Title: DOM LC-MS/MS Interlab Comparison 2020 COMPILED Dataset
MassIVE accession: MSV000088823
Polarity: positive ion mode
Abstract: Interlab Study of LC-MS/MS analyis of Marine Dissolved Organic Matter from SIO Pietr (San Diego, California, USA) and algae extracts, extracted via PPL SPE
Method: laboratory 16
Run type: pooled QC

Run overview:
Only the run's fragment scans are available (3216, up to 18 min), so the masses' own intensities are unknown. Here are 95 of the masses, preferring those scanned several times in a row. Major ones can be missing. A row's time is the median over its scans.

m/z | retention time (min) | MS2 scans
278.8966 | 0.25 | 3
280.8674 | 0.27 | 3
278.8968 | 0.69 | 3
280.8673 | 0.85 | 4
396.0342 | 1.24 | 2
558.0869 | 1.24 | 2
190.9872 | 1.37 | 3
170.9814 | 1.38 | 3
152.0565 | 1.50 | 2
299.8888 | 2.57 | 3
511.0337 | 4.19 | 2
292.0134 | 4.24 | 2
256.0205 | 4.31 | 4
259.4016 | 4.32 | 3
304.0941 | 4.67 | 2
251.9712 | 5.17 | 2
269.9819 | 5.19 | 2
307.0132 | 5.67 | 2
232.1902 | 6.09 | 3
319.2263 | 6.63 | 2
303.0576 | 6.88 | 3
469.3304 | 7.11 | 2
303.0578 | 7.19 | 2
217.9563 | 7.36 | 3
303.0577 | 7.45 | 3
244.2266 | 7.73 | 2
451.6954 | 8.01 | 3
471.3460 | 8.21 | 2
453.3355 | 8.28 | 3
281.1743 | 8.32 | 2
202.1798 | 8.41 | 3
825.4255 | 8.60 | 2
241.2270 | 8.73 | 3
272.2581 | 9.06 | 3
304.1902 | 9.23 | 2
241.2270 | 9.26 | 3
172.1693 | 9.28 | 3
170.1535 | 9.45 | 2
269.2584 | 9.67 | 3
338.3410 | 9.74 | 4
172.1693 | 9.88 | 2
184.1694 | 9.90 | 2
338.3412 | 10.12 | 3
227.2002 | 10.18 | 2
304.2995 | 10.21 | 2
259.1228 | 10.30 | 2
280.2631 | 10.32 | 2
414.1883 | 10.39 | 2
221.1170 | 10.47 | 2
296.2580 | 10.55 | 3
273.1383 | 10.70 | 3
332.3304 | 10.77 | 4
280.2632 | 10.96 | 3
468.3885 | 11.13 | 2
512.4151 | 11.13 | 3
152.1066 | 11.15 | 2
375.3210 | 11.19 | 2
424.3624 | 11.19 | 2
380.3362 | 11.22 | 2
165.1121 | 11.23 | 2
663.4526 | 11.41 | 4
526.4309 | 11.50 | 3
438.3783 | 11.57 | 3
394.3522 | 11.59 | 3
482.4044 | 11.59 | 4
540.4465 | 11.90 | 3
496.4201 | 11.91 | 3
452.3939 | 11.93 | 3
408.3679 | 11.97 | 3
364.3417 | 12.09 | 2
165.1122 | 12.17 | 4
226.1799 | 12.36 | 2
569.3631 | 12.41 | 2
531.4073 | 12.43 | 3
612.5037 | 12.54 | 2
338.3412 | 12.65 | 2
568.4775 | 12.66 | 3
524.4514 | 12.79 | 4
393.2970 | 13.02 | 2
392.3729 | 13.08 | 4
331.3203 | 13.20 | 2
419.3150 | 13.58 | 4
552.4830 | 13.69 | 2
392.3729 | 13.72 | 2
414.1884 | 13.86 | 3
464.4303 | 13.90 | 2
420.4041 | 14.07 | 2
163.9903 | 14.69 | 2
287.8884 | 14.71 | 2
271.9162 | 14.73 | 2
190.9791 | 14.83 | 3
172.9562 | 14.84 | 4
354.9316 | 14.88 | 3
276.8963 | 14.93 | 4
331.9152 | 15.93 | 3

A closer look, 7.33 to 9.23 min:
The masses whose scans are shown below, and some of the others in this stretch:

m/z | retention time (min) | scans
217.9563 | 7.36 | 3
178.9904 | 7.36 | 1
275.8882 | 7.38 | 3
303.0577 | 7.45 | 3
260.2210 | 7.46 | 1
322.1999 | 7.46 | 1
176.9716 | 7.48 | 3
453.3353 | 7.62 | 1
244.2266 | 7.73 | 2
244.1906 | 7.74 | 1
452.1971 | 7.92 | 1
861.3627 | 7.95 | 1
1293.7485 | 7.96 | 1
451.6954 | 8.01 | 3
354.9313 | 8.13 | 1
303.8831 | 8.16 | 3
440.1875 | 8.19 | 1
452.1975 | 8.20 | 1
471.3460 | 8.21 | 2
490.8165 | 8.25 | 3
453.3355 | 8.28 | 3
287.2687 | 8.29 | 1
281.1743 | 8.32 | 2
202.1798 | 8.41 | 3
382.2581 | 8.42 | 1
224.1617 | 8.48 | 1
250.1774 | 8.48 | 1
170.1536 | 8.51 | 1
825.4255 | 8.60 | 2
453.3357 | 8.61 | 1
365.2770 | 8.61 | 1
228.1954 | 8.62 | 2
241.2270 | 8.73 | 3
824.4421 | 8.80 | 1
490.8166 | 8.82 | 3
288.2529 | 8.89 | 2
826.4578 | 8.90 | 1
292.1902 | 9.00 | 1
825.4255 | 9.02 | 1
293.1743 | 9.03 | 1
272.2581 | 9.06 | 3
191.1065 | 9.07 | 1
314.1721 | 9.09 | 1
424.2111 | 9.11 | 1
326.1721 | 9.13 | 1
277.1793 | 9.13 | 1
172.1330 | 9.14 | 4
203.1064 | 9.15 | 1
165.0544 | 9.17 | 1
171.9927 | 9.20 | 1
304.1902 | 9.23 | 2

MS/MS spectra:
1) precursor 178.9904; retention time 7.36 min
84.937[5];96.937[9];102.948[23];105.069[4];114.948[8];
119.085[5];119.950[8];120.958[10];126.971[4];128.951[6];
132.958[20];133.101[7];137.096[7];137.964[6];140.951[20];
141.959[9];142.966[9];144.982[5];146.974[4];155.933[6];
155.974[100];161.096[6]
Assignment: Reads as inorganic or metal-containing ion.

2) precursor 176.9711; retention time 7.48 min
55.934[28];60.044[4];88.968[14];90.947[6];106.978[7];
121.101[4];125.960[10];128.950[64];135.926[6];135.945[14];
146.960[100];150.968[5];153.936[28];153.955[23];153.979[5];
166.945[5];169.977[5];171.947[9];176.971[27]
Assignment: Reads as inorganic or metal-containing ion.

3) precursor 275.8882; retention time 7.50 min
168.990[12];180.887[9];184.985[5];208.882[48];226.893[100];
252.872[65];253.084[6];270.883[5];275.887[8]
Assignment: Reads as inorganic or metal-containing ion.

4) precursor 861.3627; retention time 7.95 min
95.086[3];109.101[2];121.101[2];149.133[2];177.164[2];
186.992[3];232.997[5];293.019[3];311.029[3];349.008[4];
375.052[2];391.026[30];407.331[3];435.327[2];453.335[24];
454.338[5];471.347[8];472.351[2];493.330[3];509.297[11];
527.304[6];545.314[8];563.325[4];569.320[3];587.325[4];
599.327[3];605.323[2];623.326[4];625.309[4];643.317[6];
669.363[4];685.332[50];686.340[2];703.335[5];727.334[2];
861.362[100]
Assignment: Losses from the precursor: C6H8O6 to 685.332. Formula: undetermined. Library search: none.

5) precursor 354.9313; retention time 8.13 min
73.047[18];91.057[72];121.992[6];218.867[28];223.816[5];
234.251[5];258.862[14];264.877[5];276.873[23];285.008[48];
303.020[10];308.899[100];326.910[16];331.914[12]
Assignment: Reads as inorganic or metal-containing ion.

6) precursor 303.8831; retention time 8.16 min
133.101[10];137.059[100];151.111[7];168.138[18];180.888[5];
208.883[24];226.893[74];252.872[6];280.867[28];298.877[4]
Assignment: Reads as inorganic or metal-containing ion. A better scan would help confirm this.

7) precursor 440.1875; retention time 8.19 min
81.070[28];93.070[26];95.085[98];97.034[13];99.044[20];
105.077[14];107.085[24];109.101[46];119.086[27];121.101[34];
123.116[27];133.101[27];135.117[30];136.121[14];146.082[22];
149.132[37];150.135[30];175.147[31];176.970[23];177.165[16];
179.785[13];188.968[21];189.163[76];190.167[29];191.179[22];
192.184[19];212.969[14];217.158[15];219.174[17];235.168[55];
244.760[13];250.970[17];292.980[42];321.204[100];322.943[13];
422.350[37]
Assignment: Formula candidates: C25H30NO4S+ 0.08. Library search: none.

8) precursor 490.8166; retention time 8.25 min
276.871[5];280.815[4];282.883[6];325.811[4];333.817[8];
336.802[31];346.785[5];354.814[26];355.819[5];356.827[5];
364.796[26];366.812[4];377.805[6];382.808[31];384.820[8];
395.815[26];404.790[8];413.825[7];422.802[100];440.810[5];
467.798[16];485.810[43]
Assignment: Reads as inorganic or metal-containing ion.

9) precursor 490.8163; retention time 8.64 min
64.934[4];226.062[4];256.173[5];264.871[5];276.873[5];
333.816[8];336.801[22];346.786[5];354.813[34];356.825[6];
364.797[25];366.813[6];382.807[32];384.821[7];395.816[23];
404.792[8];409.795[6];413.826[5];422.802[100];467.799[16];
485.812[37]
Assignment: Reads as inorganic or metal-containing ion.

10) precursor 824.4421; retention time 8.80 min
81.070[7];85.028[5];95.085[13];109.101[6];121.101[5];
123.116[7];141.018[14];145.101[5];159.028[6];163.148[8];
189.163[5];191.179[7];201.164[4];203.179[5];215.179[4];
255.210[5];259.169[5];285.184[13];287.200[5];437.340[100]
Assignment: [M+NH4]+ of C42H62O15; a weak lead is Licorice saponin C2, CC1(C(=O)O)CCC2(C)CCC3(C)C(=C2C1)C=CC1C2(C)CCC(OC4OC(C(=O)O)C(O)C(O)C4OC4OC(C(=O)O)C(O)C(O)C4O)C(C)(C)C2CCC13C or something close to it.
Chance of each structure for C42H62O15 [M+NH4]+:
  Licorice saponin C2, CC1(C(=O)O)CCC2(C)CCC3(C)C(=C2C1)C=CC1C2(C)CCC(OC4OC(C(=O)O)C(O)C(O)C4OC4OC(C(=O)O)C(O)C(O)C4O)C(C)(C)C2CCC13C (24%)
  CC1(CO)CC2=C3C=CC4C5(C)CCC(OC6OC(C(=O)O)C(O)C(O)C6OC6OC(C(=O)O)C(O)C(O)C6O)C(C)(C)C5CCC4(C)C3(C)CCC2(C)CC1=O (4%)
  CC1(C(=O)O)CCC2(C)CCC3(C)C(=C2C1)C=CC1C2(C)CC(OC4OC(C(=O)O)C(O)C(O)C4OC4OC(C(=O)O)C(O)C(O)C4O)CC(C)(C)C2CCC13C (4%)
  Uralsaponin W, CC1(C=O)CCC2(C)CCC3(C)C(=CC(=O)C4C5(C)CCC(OC6OC(C(=O)O)C(O)C(O)C6OC6OC(C(=O)O)C(O)C(O)C6O)C(C)(C)C5CCC43C)C2C1 (3%)
  none of these (65%)
Assigned peaks:
  m/z 81.070 C6H9+
  m/z 85.028 C4H5O2+
  m/z 95.085 C7H11+
  m/z 109.101 C8H13+
  m/z 121.101 C9H13+
  m/z 123.116 C9H15+
  m/z 141.018 C6H5O4+
  m/z 145.101 C11H13+
  m/z 159.028 C6H7O5+
  m/z 163.148 C12H19+
  m/z 189.163 C14H21+
  m/z 191.179 C14H23+
  m/z 201.164 C15H21+
  m/z 203.179 C15H23+
  m/z 215.179 C16H23+
  m/z 255.210 C19H27+
  m/z 259.169 C17H23O2+
  m/z 285.184 C19H25O2+
  m/z 287.200 C19H27O2+
  m/z 437.340 C30H45O2+

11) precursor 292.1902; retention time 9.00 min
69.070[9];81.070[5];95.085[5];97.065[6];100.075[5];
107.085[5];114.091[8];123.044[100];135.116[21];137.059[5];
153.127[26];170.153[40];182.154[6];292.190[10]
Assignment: [M+H]+ of C17H25NO3; a weak lead is N-[(3,4-dihydroxyphenyl)methyl]-8-methylnon-6-enamide, CC(C)C=CCCCCC(=O)NCc1ccc(O)c(O)c1 or something close to it.
Chance of each structure for C17H25NO3 [M+H]+:
  N-[(3,4-dihydroxyphenyl)methyl]-8-methylnon-6-enamide, CC(C)C=CCCCCC(=O)NCc1ccc(O)c(O)c1 (49%)
  none of these (51%)
Assigned peaks:
  m/z 69.070 C5H9+
  m/z 81.070 C6H9+
  m/z 95.085 C7H11+
  m/z 97.065 C6H9O+
  m/z 100.075 C5H10NO+
  m/z 107.085 C8H11+
  m/z 114.091 C6H12NO+
  m/z 123.044 C7H7O2+
  m/z 135.116 C10H15+
  m/z 137.059 C8H9O2+
  m/z 153.127 C10H17O+
  m/z 170.153 C10H20NO+
  m/z 182.154 C11H20NO+
  m/z 292.190 C17H26NO3+ (precursor)

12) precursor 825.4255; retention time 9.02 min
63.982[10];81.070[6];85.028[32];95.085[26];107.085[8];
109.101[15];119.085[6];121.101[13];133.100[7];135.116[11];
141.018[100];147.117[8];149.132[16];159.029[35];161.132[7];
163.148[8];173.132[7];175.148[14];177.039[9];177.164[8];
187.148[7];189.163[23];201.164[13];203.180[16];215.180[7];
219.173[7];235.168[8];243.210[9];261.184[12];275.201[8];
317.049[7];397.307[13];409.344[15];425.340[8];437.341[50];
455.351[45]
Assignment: C42H65O16+; most likely C42H64O16 as [M+H]+. No structure assigned. Class: Prenol lipids.
Assigned peaks:
  m/z 81.070 C6H9+
  m/z 85.028 C4H5O2+
  m/z 95.085 C7H11+
  m/z 107.085 C8H11+
  m/z 109.101 C8H13+
  m/z 119.085 C9H11+
  m/z 121.101 C9H13+
  m/z 133.100 C10H13+
  m/z 135.116 C10H15+
  m/z 141.018 C6H5O4+
  m/z 147.117 C11H15+
  m/z 149.132 C11H17+
  m/z 159.029 C6H7O5+
  m/z 161.132 C12H17+
  m/z 163.148 C12H19+
  m/z 173.132 C13H17+
  m/z 175.148 C13H19+
  m/z 177.039 C6H9O6+
  m/z 177.164 C13H21+
  m/z 187.148 C14H19+
  m/z 189.163 C14H21+
  m/z 201.164 C15H21+
  m/z 203.180 C15H23+
  m/z 215.180 C16H23+
  m/z 219.173 C15H23O+
  m/z 235.168 C15H23O2+
  m/z 243.210 C18H27+
  m/z 261.184 C17H25O2+
  m/z 317.049 C12H13O10+
  m/z 425.340 C29H45O2+
  m/z 437.341 C30H45O2+
  m/z 455.351 C30H47O3+

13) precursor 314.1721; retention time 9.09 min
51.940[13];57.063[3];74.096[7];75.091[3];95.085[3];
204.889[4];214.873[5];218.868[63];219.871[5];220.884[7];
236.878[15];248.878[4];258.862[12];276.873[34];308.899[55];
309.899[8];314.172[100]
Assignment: The ion is C17H25NNaO3+. This ion alone may not settle the call. Some main peaks are unassigned, so the spectrum may be mixed.

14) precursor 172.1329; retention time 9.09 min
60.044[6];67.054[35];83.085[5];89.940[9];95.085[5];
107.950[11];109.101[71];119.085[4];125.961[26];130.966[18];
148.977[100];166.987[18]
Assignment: C9H18NO2+; most likely C9H14O2 as [M+NH4]+. No structure assigned. Some main peaks are unassigned, so the spectrum may be mixed.

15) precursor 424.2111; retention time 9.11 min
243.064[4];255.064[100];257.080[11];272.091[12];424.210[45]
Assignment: Best ion formula, uncertain: C25H30NO5+.
Assigned peaks:
  m/z 243.064 C14H11O4+
  m/z 255.064 C15H11O4+
  m/z 257.080 C15H13O4+
  m/z 272.091 C15H14NO4+
  m/z 424.210 C25H30NO5+ (precursor)

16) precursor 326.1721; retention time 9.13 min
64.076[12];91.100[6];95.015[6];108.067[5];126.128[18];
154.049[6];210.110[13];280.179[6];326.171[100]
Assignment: C18H25NNaO3+; most likely C18H25NO3 as [M+Na]+. No structure assigned. Class: Phenols. This ion alone may not settle the call.
Assigned peaks:
  m/z 126.128 C8H16N+
  m/z 154.049 C7H8NO3+
  m/z 210.110 C9H17NNaO3+
  m/z 326.171 C18H25NNaO3+ (precursor)

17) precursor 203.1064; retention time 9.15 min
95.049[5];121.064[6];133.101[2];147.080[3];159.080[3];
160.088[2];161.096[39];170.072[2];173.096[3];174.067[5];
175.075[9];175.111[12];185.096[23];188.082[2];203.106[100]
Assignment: The ion is C13H15O2+.
Assigned peaks:
  m/z 95.049 C6H7O+
  m/z 121.064 C8H9O+ (C5H6O lost)
  m/z 133.101 C10H13+ (C3H2O2 lost)
  m/z 147.080 C10H11O+ (C3H4O lost)
  m/z 159.080 C11H11O+ (C2H4O lost)
  m/z 161.096 C11H13O+ (C2H2O lost)
  m/z 173.096 C12H13O+ (CH2O lost)
  m/z 174.067 C11H10O2+•
  m/z 175.075 C11H11O2+ (C2H4 lost)
  m/z 175.111 C12H15O+ (CO lost)
  m/z 185.096 C13H13O+ (H2O lost)
  m/z 203.106 C13H15O2+ (precursor)

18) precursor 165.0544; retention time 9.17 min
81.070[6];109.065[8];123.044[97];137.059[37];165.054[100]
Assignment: The ion is C9H9O3+.
Assigned peaks:
  m/z 81.070 C6H9+ (C3O3 lost)
  m/z 109.065 C7H9O+ (C2O2 lost)
  m/z 123.044 C7H7O2+ (C2H2O lost)
  m/z 137.059 C8H9O2+ (CO lost)
  m/z 165.054 C9H9O3+ (precursor)

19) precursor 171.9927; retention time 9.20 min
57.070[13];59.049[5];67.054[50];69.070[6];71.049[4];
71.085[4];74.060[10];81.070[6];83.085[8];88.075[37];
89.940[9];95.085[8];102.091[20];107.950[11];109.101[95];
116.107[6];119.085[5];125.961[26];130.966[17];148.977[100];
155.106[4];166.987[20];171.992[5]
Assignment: Reads as inorganic or metal-containing ion.

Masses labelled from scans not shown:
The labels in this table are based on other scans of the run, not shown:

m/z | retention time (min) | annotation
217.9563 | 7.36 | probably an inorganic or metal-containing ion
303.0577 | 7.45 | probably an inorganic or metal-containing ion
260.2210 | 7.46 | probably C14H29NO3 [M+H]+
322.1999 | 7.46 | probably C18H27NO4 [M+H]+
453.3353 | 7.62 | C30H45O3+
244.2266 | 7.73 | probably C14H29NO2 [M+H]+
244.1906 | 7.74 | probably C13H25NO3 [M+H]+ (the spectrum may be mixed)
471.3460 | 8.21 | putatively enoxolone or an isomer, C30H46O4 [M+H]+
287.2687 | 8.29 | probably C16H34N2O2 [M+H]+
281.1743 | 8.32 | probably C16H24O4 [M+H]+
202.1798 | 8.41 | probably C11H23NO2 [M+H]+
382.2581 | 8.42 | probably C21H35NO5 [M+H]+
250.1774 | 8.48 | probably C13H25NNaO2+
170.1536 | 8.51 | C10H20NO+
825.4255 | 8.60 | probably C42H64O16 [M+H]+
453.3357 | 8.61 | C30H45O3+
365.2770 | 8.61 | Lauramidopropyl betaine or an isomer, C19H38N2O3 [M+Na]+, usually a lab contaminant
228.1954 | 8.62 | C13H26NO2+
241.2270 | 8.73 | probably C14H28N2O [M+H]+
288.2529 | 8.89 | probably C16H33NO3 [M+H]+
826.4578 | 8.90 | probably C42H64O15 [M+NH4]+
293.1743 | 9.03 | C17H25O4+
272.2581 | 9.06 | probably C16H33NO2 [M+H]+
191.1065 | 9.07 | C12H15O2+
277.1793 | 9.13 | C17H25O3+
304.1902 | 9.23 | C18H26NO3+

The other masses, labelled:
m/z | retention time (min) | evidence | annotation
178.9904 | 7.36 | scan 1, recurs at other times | probably an inorganic or metal-containing ion (perhaps background, or a peak's tail)
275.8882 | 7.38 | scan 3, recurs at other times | probably an inorganic or metal-containing ion (perhaps background, or a peak's tail)
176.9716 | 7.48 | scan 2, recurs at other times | probably an inorganic or metal-containing ion (perhaps background, or a peak's tail)
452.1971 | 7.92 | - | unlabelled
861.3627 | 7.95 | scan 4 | unlabelled
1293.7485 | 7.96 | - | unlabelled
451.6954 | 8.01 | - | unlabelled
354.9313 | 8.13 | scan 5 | probably an inorganic or metal-containing ion
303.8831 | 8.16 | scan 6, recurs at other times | probably an inorganic or metal-containing ion (perhaps background, or a peak's tail)
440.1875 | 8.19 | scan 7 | unlabelled
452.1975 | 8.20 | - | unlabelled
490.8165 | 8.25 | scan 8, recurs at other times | probably an inorganic or metal-containing ion (perhaps background, or a peak's tail)
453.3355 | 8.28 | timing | probably [M+H-H2O]+ of the molecule that gives 471.3460 (putatively enoxolone or an isomer)
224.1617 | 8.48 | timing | probably [M+Na]+ of the molecule that gives 202.1798 (C11H23NO2)
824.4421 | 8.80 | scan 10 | tentatively Licorice saponin C2 or an isomer, C42H62O15 [M+NH4]+
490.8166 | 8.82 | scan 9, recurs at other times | probably an inorganic or metal-containing ion (perhaps background, or a peak's tail)
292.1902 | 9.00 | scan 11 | tentatively N-[(3,4-dihydroxyphenyl)methyl]-8-methylnon-6-enamide or an isomer, C17H25NO3 [M+H]+
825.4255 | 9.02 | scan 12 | probably C42H64O16 [M+H]+
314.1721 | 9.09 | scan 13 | probably C17H25NNaO3+ (the spectrum may be mixed)
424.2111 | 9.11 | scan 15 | tentatively C25H30NO5+
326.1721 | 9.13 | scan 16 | probably C18H25NO3 [M+Na]+
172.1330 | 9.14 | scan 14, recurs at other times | probably C9H14O2 [M+NH4]+ (the spectrum may be mixed) (perhaps background, or a peak's tail)
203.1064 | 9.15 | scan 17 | C13H15O2+
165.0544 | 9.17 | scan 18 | C9H9O3+
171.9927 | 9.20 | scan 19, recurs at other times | probably an inorganic or metal-containing ion (perhaps background, or a peak's tail)

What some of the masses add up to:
- At 8.21 min, 2 masses probably come from one molecule, putatively enoxolone or an isomer (C30H46O4): 471.3460 [M+H]+ and 453.3355 [M+H-H2O]+.
- At 8.41 min, 2 masses probably come from one molecule, C11H23NO2: 202.1798 [M+H]+ and 224.1617 [M+Na]+.